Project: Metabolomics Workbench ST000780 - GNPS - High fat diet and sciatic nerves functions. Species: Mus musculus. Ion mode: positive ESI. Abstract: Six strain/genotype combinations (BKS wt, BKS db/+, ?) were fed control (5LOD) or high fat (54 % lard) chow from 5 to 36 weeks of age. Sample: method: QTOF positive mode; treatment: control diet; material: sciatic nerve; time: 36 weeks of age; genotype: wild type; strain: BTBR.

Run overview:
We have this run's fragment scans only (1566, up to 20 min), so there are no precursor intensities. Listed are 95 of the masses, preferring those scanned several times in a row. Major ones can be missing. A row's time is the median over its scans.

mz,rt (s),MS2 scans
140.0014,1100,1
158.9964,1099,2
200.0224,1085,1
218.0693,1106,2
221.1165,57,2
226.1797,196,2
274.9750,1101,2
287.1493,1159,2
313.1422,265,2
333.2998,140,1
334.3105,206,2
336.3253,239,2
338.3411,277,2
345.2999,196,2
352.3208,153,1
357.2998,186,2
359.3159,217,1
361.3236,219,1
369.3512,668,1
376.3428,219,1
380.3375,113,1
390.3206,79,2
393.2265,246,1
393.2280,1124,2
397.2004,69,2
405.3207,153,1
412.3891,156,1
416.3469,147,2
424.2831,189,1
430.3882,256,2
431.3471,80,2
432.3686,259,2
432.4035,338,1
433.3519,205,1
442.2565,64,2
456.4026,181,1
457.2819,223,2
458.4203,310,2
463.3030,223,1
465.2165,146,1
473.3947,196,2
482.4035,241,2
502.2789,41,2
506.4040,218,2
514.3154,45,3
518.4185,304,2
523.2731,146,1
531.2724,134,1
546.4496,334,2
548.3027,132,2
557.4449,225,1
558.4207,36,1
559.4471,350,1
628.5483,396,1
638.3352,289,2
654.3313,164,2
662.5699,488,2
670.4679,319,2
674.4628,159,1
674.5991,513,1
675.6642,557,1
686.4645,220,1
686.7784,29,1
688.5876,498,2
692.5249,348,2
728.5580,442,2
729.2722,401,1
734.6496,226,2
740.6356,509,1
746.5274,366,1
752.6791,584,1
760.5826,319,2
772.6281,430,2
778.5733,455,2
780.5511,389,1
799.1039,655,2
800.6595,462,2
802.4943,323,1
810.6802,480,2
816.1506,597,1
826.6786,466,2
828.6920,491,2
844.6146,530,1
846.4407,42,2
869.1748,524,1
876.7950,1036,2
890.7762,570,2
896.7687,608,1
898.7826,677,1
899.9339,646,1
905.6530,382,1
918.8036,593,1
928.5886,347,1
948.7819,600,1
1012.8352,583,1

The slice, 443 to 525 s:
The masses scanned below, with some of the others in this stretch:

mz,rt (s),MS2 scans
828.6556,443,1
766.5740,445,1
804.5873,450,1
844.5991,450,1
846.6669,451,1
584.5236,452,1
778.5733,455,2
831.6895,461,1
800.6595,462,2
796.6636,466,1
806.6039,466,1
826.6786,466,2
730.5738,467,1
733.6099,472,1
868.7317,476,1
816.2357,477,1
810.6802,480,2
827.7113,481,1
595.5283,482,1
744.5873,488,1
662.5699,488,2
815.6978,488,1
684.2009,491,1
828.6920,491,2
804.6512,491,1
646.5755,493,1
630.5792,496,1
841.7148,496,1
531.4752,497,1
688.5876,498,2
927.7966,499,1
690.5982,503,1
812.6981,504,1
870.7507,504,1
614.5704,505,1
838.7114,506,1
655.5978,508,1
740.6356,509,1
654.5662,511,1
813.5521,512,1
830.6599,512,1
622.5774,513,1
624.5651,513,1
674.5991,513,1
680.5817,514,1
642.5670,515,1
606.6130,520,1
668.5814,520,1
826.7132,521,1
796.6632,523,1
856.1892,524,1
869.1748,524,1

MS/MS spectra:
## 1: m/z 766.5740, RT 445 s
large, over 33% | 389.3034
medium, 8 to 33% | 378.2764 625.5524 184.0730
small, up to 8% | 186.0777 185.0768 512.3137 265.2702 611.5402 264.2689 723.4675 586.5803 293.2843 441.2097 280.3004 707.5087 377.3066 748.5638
Ion formula C44H81NO7P+; adduct and structure open.

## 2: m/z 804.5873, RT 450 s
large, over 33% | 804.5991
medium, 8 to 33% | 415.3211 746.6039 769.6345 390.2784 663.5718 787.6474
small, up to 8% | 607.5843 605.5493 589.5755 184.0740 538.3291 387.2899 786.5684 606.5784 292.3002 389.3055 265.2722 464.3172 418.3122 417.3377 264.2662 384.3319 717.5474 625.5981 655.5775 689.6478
Ion formula C47H83NO7P+; adduct and structure open.

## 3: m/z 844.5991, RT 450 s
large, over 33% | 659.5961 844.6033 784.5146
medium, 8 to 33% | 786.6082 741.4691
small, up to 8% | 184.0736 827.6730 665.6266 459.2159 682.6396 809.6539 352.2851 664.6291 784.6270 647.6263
Best ion formula, uncertain: C46H87NO10P+. A better scan would help confirm this. Confidence 0.67.
Fragment ions:
- m/z 184.0736 C5H15NO4P+
- m/z 659.5961 C43H79O4+
- m/z 844.6033 C46H87NO10P+ (precursor)

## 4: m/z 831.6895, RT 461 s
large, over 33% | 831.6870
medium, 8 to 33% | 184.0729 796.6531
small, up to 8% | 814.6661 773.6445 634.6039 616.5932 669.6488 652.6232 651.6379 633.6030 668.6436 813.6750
Neutral losses: NH3 to 814.6661, H2O + NH3 to 796.6531.

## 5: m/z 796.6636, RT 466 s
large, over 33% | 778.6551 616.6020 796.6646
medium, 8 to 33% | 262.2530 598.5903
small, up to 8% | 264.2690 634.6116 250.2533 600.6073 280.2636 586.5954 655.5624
Ion C47H90NO8+, likely [M+H]+ of C47H89NO8; structure open. Confidence 1.00. Likely class: Sphingolipids.
Fragment ions:
- m/z 262.2530 C18H32N+
- m/z 264.2690 C18H34N+
- m/z 616.6020 C41H78NO2+
- m/z 634.6116 C41H80NO3+
- m/z 778.6551 C47H88NO7+ loss of H2O
- m/z 796.6646 C47H90NO8+ (precursor)

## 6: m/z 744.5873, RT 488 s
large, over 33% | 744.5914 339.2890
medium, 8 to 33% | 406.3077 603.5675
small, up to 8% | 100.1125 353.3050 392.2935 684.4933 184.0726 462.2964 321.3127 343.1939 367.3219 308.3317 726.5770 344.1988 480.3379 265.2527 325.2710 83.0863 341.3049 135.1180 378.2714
Ion formula C42H83NO7P+; adduct and structure open. Confidence 0.99. Likely class: Glycerophospholipids.
Fragment ions:
- m/z 100.1125 C6H14N+
- m/z 184.0726 C5H15NO4P+
- m/z 308.3317 C21H42N+
- m/z 339.2890 C21H39O3+
- m/z 353.3050 C22H41O3+
- m/z 367.3219 C23H43O3+
- m/z 406.3077 C21H45NO4P+
- m/z 462.2964 C23H45NO6P+
- m/z 744.5914 C42H83NO7P+ (precursor)

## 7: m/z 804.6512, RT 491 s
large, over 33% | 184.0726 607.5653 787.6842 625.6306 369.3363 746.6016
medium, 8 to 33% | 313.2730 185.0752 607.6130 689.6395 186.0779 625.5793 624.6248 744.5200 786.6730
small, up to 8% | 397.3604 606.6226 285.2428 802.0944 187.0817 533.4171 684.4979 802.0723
MGDG 16:0_20:0, C45H86O10, [M+NH4]+; monogalactosyldiacylglycerol by its class-specific fragments. Branching and the place of the chain on the backbone are not determined.
Fragment ions:
- m/z 285.2428 C17H33O3+
- m/z 313.2730 C19H37O3+
- m/z 369.3363 C23H45O3+
- m/z 606.6226 C40H80NO2+
- m/z 607.5653 C39H75O4+
- m/z 625.5793 C39H77O5+
- m/z 625.6306 C44H81O+

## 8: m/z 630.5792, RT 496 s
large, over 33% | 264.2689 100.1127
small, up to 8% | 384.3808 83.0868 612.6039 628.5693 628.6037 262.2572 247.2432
A weak lead: Cer 41:4;O2, C41H75NO3, [M+H]+. Confidence 0.62.
Fragment ions:
- m/z 100.1127 C6H14N+
- m/z 264.2689 C18H34N+

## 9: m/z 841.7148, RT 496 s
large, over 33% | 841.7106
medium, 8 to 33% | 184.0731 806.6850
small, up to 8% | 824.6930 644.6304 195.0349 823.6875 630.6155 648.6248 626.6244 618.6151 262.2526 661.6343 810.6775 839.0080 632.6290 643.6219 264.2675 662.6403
Level 3: SM 44:2;O2 | C49H97N2O6P | [M+H]+.
Fragment ions:
- m/z 184.0731 C5H15NO4P+
- m/z 262.2526 C18H32N+
- m/z 626.6244 C43H80NO+
- m/z 661.6343 C47H81O+
- m/z 806.6850 C49H93NO5P+ loss of H2O + NH3
- m/z 823.6875 C49H94NO6P+•
- m/z 824.6930 C49H95NO6P+ loss of NH3
- m/z 841.7106 C49H98N2O6P+ (precursor)

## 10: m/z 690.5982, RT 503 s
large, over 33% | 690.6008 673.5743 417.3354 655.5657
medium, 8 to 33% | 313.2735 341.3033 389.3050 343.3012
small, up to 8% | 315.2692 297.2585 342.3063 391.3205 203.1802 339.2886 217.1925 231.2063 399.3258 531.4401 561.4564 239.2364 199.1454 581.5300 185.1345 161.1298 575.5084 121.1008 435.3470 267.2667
diacylglycerol; DG 40:4; C43H76O5; [M+NH4]+. Sum composition; the individual chains are not resolved.
Fragment ions:
- m/z 297.2585 C22H33+
- m/z 313.2735 C19H37O3+
- m/z 315.2692 C22H35O+
- m/z 343.3012 C24H39O+
- m/z 389.3050 C25H41O3+
- m/z 417.3354 C27H45O3+
- m/z 655.5657 C43H75O4+ loss of H2O + NH3
- m/z 673.5743 C43H77O5+ loss of NH3
- m/z 690.6008 C43H80NO5+ (precursor)

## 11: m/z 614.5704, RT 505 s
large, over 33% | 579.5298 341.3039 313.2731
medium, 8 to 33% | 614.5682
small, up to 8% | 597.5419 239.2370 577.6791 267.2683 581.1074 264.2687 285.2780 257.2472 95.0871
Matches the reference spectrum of DG 16:0_18:0: C37H72O5, ion [M+NH4]+. The spectrum gives chain length, not branching or attachment site. (diacylglycerol).
Fragment ions:
- m/z 239.2370 C16H31O+
- m/z 257.2472 C16H33O2+
- m/z 267.2683 C18H35O+
- m/z 285.2780 C18H37O2+
- m/z 313.2731 C19H37O3+
- m/z 341.3039 C21H41O3+
- m/z 614.5682 C37H76NO5+ (precursor)

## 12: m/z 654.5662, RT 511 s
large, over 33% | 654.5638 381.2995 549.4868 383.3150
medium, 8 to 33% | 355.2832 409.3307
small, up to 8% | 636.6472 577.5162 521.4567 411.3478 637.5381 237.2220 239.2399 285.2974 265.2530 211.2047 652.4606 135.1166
Level 3: TG 36:1 | C39H72O6 | [M+NH4]+. Only the total of carbons and double bonds is known.
Fragment ions:
- m/z 355.2832 C21H39O4+
- m/z 381.2995 C23H41O4+
- m/z 383.3150 C23H43O4+
- m/z 409.3307 C25H45O4+
- m/z 521.4567 C33H61O4+
- m/z 549.4868 C35H65O4+
- m/z 654.5638 C39H76NO6+ (precursor)

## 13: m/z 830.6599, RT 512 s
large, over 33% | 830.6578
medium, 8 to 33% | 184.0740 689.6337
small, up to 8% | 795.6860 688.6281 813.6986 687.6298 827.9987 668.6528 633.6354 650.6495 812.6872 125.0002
Precursor ion composition C47H93NO8P+; no structure assigned.
Fragment ions:
- m/z 184.0740 C5H15NO4P+
- m/z 633.6354 C46H81+
- m/z 687.6298 C45H83O4+
- m/z 688.6281 C44H82NO4+
- m/z 830.6578 C47H93NO8P+ (precursor)

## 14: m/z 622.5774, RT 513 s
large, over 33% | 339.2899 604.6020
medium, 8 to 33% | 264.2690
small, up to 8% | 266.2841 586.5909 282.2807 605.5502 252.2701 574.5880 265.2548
Ion formula C39H76NO4+; adduct and structure open. Confidence 0.98. Likely class: Glycerolipids.
Fragment ions:
- m/z 264.2690 C18H34N+
- m/z 266.2841 C18H36N+
- m/z 282.2807 C18H36NO+
- m/z 339.2899 C21H39O3+

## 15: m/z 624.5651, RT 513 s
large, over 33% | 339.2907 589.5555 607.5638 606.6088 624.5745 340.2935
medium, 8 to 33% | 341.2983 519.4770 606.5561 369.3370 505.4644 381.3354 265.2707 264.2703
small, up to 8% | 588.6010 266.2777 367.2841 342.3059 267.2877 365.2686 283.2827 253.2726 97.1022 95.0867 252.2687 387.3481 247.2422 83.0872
Neutral losses: H2O to 606.5561. Candidate ion formulas, none certain: C37H74N3O4+ 0.08.

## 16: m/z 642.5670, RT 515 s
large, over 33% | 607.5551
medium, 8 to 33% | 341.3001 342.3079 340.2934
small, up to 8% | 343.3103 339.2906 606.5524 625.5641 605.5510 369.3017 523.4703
Best ion formula, uncertain: C38H76NO6+. Confidence 0.88.
Fragment ions:
- m/z 339.2906 C21H39O3+

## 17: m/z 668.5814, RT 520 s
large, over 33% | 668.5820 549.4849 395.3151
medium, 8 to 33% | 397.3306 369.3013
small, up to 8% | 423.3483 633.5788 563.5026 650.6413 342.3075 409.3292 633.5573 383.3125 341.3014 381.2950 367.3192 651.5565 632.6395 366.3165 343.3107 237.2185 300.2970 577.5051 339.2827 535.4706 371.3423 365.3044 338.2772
triacylglycerol; TG 37:1; C40H74O6; [M+NH4]+. Only the total of carbons and double bonds is known.
Fragment ions:
- m/z 369.3013 C22H41O4+
- m/z 395.3151 C24H43O4+
- m/z 397.3306 C24H45O4+
- m/z 423.3483 C26H47O4+
- m/z 563.5026 C36H67O4+
- m/z 668.5820 C40H78NO6+ (precursor)

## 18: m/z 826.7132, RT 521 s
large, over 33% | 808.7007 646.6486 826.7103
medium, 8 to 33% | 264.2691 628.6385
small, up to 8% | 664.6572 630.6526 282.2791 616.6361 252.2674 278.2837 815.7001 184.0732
Ion C49H96NO8+, likely [M+H]+ of C49H95NO8; structure open. Confidence 0.99. Likely class: Sphingolipids.
Fragment ions:
- m/z 264.2691 C18H34N+
- m/z 628.6385 C43H82NO+
- m/z 646.6486 C43H84NO2+
- m/z 808.7007 C49H94NO7+ loss of H2O
- m/z 826.7103 C49H96NO8+ (precursor)

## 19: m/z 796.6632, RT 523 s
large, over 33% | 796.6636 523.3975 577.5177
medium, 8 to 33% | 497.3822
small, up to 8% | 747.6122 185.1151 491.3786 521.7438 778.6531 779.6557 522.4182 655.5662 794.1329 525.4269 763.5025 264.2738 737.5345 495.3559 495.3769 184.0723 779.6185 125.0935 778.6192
Ion C47H90NO8+, likely [M+NH4]+ of C47H86O8; structure open. Confidence 0.96. Likely class: Glycerolipids.
Fragment ions:
- m/z 497.3822 C29H53O6+
- m/z 523.3975 C31H55O6+
- m/z 577.5177 C37H69O4+
- m/z 747.6122 C46H83O7+
- m/z 796.6636 C47H90NO8+ (precursor)
Structure candidates for C47H86O8 [M+NH4]+, most likely first:
- CCCCCCCCC=CCCCCCCCC(=O)OCC(COC(=O)CCCCCCCCCCCCCCC)OC(=O)CCCCCCCC(=O)OC (in silico) 10%
- CCCCCCCCC=CCCCCCCCC(=O)OC(COC(=O)CCCCCCCCCCCCCCC)COC(=O)CCCCCCCC(=O)OC (in silico) 8%
- not listed 82%

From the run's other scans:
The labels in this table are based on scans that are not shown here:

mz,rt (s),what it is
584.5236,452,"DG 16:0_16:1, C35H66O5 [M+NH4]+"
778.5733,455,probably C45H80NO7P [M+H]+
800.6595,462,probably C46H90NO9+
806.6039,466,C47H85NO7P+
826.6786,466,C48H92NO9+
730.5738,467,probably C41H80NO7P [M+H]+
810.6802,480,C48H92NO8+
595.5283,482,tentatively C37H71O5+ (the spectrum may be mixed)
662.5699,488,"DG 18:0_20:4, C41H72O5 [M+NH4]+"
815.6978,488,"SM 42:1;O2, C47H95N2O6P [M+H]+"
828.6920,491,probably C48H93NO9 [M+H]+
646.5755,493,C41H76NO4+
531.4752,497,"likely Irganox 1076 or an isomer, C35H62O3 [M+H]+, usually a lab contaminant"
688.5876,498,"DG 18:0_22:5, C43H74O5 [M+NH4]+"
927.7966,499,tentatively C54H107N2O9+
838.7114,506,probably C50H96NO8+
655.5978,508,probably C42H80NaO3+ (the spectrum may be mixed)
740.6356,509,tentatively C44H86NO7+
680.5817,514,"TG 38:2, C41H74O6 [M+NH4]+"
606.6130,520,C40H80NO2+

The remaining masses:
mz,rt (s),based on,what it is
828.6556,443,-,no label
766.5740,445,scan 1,probably C44H81NO7P+
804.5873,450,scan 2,probably C47H83NO7P+
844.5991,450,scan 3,tentatively C46H87NO10P+
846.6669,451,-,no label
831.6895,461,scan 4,no label
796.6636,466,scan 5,probably C47H89NO8 [M+H]+
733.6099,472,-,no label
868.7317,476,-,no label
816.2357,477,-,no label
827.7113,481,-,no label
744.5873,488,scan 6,C42H83NO7P+
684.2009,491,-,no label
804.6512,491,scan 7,"MGDG 16:0_20:0, C45H86O10 [M+NH4]+"
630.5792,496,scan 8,"tentatively Cer 41:4;O2, C41H75NO3 [M+H]+"
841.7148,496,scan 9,"SM 44:2;O2, C49H97N2O6P [M+H]+"
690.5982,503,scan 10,"DG 40:4, C43H76O5 [M+NH4]+"
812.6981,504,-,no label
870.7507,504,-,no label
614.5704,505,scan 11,"putatively DG 16:0_18:0, C37H72O5 [M+NH4]+"
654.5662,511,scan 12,"TG 36:1, C39H72O6 [M+NH4]+"
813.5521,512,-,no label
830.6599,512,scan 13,C47H93NO8P+
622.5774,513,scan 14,C39H76NO4+
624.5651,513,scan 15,no label
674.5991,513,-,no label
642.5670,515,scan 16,tentatively C38H76NO6+
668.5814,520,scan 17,"TG 37:1, C40H74O6 [M+NH4]+"
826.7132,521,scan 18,probably C49H95NO8 [M+H]+
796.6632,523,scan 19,probably C47H86O8 [M+NH4]+
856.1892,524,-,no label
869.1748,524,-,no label